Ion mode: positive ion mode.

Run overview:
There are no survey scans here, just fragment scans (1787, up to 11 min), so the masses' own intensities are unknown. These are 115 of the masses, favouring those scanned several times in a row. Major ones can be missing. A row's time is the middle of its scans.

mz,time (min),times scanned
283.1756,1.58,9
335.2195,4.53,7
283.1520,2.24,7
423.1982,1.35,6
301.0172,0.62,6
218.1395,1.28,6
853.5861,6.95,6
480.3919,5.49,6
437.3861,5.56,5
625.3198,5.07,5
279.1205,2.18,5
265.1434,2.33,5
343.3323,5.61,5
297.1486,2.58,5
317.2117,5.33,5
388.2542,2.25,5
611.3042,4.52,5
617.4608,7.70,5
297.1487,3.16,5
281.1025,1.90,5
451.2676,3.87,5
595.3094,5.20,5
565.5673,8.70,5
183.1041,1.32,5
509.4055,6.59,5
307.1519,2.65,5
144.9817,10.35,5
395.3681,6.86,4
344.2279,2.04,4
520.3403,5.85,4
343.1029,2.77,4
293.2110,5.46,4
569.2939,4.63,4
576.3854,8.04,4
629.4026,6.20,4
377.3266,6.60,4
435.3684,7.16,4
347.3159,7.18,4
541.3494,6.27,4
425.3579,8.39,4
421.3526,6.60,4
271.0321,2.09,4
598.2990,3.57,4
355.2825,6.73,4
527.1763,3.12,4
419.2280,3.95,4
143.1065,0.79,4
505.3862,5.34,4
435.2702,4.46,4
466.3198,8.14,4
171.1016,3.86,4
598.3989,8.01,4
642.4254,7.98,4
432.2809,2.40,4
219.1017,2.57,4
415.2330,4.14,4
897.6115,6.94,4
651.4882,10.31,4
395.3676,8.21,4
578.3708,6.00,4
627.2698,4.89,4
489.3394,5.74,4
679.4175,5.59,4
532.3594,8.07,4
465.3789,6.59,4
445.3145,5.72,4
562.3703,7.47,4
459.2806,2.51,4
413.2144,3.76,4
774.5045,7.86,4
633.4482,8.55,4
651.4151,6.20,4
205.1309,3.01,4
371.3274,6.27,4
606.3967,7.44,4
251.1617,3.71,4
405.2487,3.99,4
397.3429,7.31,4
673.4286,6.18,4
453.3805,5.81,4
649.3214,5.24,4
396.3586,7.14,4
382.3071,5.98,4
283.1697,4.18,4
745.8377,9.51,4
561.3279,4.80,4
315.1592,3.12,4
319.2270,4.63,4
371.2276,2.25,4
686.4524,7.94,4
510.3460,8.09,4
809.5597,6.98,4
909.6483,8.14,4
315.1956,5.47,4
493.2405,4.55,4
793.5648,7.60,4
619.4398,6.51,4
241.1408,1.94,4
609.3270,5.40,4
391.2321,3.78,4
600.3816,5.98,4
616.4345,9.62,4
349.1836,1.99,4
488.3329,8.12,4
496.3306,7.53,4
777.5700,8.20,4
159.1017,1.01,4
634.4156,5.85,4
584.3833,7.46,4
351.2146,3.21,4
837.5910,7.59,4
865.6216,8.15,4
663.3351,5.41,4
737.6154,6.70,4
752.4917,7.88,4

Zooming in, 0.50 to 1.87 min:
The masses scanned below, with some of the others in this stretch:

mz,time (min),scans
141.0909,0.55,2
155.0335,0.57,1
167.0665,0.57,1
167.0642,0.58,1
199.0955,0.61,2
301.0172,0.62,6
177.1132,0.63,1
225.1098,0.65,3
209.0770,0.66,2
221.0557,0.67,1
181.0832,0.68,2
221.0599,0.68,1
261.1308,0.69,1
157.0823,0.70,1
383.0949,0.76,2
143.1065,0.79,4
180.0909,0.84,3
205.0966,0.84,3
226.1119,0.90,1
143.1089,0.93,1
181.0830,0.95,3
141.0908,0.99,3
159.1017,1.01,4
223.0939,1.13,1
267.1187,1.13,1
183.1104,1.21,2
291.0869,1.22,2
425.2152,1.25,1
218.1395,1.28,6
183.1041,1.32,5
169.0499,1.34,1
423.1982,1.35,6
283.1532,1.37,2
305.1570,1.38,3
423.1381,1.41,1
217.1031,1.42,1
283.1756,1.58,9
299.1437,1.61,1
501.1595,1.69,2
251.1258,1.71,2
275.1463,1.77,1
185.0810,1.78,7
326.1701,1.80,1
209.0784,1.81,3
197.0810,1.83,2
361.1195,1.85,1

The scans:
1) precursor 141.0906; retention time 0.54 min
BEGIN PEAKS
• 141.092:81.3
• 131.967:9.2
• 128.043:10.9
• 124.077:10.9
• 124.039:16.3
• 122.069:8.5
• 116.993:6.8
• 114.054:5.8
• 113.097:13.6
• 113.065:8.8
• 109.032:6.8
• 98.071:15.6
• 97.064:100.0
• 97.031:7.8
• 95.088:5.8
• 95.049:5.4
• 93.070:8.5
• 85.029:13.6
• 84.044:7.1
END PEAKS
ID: Ion formula probably C8H13O2+.
Peak assignments:
- 85.029: C4H5O2+ loss of C4H8
- 93.070: C7H9+ loss of CH4O2
- 95.049: C6H7O+ loss of C2H6O
- 97.064: C6H9O+ loss of C2H4O
- 113.097: C7H13O+ loss of CO
- 141.092: precursor

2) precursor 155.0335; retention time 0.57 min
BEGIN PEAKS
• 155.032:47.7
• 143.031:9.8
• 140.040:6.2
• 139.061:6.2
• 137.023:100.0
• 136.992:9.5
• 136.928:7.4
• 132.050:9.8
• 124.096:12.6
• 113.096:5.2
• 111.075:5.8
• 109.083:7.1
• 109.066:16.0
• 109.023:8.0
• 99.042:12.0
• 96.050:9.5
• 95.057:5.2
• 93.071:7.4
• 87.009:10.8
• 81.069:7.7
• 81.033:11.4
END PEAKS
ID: C7H7O4+; most likely C7H6O4 as [M+H]+. No structure assigned.
Peak assignments:
- 81.033: C5H5O+ loss of C2H2O3
- 137.023: C7H5O3+ loss of H2O
- 155.032: precursor
Ranked candidates for C7H6O4 [M+H]+:
- 2,4-Dihydroxybenzoic acid, O=C(O)c1ccc(O)cc1O: 13%
- 2-(4-methyl-5-oxofuran-2-ylidene)acetic acid, CC1=CC(=CC(=O)O)OC1=O: 5%
- 2,3-Dihydroxybenzoic acid, O=C(O)c1cccc(O)c1O: 4%
- none of these: 78%

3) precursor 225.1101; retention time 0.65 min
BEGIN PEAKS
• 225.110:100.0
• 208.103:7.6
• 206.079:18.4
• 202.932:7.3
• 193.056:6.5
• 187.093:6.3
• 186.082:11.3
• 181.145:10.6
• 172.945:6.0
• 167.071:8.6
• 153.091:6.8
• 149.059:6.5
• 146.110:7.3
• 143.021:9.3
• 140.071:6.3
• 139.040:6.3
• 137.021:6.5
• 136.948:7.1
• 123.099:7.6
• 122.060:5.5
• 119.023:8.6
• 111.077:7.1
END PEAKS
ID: Fragments with one fitting formula: 167.071 C9H11O3+.

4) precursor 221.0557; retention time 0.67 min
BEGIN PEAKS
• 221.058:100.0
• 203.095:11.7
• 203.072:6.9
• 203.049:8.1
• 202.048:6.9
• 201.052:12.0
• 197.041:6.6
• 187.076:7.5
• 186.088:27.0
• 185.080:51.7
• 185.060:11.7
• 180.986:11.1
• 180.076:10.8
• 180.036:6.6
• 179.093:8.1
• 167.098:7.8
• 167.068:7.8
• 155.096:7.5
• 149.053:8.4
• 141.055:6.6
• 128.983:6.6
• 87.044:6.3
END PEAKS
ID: Fragments with one fitting formula: 87.044 C4H7O2+.

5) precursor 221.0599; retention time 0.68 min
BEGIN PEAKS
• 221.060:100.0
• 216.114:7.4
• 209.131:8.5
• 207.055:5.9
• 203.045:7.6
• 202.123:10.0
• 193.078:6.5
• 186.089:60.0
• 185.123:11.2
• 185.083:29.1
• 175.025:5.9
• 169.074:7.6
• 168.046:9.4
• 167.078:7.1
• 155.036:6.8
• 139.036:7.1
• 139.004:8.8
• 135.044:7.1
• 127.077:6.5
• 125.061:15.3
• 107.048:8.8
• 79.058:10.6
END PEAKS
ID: Composition C10H10ClN4+; not identified further. A better scan would help confirm this.

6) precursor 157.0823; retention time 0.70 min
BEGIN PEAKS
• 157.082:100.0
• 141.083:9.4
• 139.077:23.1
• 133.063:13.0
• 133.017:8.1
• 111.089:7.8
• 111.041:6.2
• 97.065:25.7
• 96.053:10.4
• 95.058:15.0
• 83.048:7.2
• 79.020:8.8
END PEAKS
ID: Mass differences fit C2H6O to 111.041.

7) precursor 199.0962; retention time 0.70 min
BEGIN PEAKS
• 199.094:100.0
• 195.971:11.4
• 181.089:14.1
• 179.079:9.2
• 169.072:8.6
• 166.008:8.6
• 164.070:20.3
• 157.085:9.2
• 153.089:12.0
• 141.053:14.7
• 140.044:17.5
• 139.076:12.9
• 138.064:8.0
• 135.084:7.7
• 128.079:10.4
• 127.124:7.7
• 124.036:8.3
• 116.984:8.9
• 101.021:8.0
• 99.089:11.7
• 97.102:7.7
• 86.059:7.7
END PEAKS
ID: Mass differences fit C2H2O to 157.085, C2H4O2 to 139.076.

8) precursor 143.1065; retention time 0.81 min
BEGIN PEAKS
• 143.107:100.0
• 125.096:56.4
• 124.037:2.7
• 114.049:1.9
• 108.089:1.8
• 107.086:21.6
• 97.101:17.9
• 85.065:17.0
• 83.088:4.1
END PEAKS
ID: C8H15O2+; most likely C8H14O2 as [M+H]+. No structure assigned.
Peak assignments:
- 85.065: C5H9O+ loss of C3H6O
- 97.101: C7H13+ loss of CH2O2
- 107.086: C8H11+ loss of 2 H2O
- 125.096: C8H13O+ loss of H2O
- 143.107: precursor

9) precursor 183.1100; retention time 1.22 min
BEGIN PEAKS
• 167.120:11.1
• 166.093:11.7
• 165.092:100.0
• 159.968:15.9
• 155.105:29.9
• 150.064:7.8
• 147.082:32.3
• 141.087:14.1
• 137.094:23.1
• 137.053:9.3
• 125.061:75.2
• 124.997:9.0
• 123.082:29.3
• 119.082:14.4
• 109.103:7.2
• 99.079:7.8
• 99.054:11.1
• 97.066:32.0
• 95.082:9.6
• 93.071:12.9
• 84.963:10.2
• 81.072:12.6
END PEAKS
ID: Unassigned.

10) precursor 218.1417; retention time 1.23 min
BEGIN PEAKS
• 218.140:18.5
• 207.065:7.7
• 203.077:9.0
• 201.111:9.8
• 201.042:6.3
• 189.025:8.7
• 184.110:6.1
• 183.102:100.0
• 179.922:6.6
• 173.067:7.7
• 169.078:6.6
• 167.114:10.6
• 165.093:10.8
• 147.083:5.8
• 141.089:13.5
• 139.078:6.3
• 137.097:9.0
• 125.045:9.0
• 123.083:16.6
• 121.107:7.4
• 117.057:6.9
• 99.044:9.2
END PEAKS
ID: No confident match or formula.

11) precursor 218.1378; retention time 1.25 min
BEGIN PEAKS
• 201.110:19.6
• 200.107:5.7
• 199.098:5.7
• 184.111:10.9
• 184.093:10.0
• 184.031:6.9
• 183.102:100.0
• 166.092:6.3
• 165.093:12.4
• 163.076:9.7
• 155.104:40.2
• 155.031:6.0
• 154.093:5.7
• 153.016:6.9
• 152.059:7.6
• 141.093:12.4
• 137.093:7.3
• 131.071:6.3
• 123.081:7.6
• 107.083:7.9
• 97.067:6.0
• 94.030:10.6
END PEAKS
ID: Ion formula probably C10H20NO4+.
Peak assignments:
- 94.030: C5H4NO+
- 131.071: C6H11O3+ loss of C4H9NO
- 183.102: C10H15O3+ loss of H2O + NH3

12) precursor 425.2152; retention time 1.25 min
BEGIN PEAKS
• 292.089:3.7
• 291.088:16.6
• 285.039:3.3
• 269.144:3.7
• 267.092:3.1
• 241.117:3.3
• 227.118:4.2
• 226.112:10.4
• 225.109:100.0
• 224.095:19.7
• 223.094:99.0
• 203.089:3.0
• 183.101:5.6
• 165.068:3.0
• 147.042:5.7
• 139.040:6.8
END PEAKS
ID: C20H34NaO8+; most likely C20H34O8 as [M+Na]+. No structure assigned.
Peak assignments:
- 147.042: C7H8NaO2+
- 183.101: C10H15O3+
- 223.094: C10H16NaO4+
- 225.109: C10H18NaO4+

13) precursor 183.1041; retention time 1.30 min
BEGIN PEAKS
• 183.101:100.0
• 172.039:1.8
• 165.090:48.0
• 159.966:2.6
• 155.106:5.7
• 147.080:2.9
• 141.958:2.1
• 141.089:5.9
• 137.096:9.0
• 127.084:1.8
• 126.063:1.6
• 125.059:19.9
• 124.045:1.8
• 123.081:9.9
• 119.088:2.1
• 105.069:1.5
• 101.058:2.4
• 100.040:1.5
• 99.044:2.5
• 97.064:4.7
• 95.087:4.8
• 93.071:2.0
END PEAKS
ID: C10H15O3+; most likely C10H14O3 as [M+H]+. No structure assigned.
Peak assignments:
- 97.064: C6H9O+ loss of C4H6O2
- 99.044: C5H7O2+ loss of C5H8O
- 123.081: C8H11O+ loss of C2H4O2
- 125.059: C7H9O2+ loss of C3H6O
- 137.096: C9H13O+ loss of CH2O2
- 147.080: C10H11O+ loss of 2 H2O
- 155.106: C9H15O2+ loss of CO
- 165.090: C10H13O2+ loss of H2O
- 183.101: precursor

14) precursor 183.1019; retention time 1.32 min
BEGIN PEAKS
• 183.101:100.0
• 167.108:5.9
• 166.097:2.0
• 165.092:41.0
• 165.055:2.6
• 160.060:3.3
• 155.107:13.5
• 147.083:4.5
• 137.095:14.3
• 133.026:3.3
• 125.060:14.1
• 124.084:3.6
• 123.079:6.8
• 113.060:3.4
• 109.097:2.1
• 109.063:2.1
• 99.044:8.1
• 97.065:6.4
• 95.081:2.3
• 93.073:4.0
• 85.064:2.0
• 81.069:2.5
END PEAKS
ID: Composition C10H15O3+; not identified further. A better scan would help confirm this.

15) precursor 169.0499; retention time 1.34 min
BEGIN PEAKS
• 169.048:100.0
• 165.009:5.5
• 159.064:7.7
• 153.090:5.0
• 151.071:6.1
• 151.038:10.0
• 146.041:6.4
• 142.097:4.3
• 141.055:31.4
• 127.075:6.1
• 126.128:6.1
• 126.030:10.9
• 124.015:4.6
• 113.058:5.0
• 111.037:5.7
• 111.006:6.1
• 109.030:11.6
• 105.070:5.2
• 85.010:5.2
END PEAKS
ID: C8H9O4+; most likely C8H8O4 as [M+H]+. No structure assigned.

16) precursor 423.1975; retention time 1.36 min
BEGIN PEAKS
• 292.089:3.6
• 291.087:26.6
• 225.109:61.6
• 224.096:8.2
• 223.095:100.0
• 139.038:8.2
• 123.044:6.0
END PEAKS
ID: Ion formula probably C20H32NaO8+. A better scan would help confirm this.
Peak assignments:
- 123.044: C7H7O2+
- 139.038: C7H7O3+
- 223.095: C10H16NaO4+
- 225.109: C10H18NaO4+ loss of C10H14O4

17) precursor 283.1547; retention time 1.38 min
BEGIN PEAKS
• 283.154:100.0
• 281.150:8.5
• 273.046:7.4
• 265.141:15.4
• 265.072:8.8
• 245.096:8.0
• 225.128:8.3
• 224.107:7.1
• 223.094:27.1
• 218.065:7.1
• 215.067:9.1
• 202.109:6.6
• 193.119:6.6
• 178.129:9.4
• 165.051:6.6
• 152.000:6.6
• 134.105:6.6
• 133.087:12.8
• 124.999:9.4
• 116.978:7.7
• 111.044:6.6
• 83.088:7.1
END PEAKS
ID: Ion formula probably C15H23O5+. A better scan would help confirm this.

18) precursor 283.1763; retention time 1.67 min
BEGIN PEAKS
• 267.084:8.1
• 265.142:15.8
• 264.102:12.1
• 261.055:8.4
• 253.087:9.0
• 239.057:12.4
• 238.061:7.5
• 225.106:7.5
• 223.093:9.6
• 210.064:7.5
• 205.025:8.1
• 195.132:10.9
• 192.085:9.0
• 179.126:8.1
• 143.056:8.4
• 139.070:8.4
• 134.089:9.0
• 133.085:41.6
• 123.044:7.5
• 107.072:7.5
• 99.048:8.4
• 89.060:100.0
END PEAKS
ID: Tentatively Hexaethylene glycol, OCCOCCOCCOCCOCCOCCO (C12H26O7, [M+H]+). A better scan would help confirm this.
Peak assignments:
- 89.060: C4H9O2+ loss of C8H18O5
- 123.044: C7H7O2+
- 133.085: C6H13O3+ loss of C6H14O4
Ranked candidates for C12H26O7 [M+H]+:
- Hexaethylene glycol, OCCOCCOCCOCCOCCOCCO: 52%
- none of these: 48%

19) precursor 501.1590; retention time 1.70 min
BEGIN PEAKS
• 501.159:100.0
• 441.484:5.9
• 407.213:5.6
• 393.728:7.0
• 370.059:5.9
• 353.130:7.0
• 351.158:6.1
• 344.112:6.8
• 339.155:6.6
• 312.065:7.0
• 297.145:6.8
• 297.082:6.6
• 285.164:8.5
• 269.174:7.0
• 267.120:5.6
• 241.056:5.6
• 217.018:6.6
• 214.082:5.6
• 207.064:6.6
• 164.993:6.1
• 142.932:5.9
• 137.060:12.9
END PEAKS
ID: Ion formula probably C20H30NaO13+. A better scan would help confirm this.

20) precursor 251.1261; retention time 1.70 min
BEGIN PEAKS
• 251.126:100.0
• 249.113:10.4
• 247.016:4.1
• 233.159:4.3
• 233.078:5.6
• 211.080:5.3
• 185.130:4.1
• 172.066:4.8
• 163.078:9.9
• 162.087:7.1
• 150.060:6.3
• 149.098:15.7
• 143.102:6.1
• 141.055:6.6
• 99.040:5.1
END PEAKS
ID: Ion formula probably C12H20NaO4+. A better scan would help confirm this.

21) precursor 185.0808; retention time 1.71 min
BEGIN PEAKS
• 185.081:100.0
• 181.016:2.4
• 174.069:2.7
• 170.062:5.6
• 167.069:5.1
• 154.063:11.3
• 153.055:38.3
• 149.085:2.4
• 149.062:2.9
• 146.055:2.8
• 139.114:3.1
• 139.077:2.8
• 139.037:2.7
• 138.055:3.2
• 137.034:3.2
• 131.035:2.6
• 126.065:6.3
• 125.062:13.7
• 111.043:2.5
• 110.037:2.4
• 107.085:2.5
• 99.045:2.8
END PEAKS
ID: C9H13O4+; most likely C9H12O4 as [M+H]+. No structure assigned.
Peak assignments:
- 107.085: C8H11+ loss of CH2O4
- 111.043: C6H7O2+ loss of C3H6O2
- 131.035: C5H7O4+ loss of C4H6
- 153.055: C8H9O3+ loss of CH4O
- 154.063: C8H10O3+•
- 167.069: C9H11O3+ loss of H2O
- 185.081: precursor
Ranked candidates for C9H12O4 [M+H]+:
- 2,4,5-trimethoxyphenol, COc1cc(OC)c(OC)cc1O: 10%
- 3,4,5-Trimethoxyphenol, COc1cc(O)cc(OC)c1OC: 9%
- 2,3,5-trimethoxyphenol, COc1cc(O)c(OC)c(OC)c1: 8%
- none of these: 73%

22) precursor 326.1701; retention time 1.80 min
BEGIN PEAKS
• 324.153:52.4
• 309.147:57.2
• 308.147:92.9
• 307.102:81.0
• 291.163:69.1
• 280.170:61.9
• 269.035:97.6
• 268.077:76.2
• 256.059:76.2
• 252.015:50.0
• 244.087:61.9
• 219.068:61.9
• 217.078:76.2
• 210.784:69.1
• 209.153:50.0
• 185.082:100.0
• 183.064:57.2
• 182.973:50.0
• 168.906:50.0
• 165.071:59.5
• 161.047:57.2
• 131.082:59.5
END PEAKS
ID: Ion formula probably C15H24N3O5+. The call may need more than this one scan.

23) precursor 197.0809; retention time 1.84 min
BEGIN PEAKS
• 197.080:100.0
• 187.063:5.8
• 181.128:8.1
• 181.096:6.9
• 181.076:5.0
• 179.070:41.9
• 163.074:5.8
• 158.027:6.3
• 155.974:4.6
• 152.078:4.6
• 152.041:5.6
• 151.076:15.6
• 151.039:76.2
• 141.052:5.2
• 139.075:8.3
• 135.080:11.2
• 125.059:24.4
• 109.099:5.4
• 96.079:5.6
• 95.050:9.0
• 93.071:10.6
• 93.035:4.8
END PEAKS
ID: C10H13O4+; most likely C10H12O4 as [M+H]+. No structure assigned.
Peak assignments:
- 95.050: C6H7O+ loss of C4H6O3
- 125.059: C7H9O2+ loss of C3H4O2
- 135.080: C9H11O+ loss of CH2O3
- 139.075: C8H11O2+ loss of C2H2O2
- 151.039: C8H7O3+ loss of C2H6O
- 151.076: C9H11O2+ loss of CH2O2
- 179.070: C10H11O3+ loss of H2O
- 197.080: precursor

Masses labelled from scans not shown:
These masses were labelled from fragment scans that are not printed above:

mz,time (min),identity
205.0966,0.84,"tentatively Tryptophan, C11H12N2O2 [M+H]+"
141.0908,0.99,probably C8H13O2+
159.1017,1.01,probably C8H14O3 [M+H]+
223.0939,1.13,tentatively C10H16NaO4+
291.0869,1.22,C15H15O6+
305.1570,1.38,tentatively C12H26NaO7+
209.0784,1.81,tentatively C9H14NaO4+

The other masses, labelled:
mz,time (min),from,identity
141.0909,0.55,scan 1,tentatively C8H13O2+
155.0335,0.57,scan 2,probably C7H6O4 [M+H]+
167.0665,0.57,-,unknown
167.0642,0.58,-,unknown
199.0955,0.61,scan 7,unknown
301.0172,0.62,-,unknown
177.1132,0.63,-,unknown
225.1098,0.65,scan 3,unknown
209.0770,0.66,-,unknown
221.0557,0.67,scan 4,unknown
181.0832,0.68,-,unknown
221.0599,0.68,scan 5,probably C10H10ClN4+
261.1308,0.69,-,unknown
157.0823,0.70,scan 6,unknown
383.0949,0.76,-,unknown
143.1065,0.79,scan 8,probably C8H14O2 [M+H]+
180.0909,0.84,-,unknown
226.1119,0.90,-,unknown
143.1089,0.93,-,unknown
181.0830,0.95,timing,probably [M+Na]+ of the molecule that gives 159.1017 (C8H14O3)
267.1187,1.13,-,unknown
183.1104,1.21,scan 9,unknown
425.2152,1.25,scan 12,probably C20H34O8 [M+Na]+
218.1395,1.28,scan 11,tentatively C10H20NO4+
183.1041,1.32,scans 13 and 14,probably C10H14O3 [M+H]+
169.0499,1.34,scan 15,probably C8H8O4 [M+H]+
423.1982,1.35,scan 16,tentatively C20H32NaO8+
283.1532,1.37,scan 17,tentatively C15H23O5+
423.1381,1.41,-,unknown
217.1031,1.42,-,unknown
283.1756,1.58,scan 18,"tentatively Hexaethylene glycol, C12H26O7 [M+H]+, usually a lab contaminant"
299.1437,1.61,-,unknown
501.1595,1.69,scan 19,tentatively C20H30NaO13+
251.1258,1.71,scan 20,tentatively C12H20NaO4+
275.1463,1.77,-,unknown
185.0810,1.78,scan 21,probably C9H12O4 [M+H]+
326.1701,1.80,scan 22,tentatively C15H24N3O5+
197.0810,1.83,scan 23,probably C10H12O4 [M+H]+
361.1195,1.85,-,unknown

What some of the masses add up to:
- At 1.01 min, 2 masses probably come from one molecule, C8H14O3: 159.1017 [M+H]+ and 181.0830 [M+Na]+.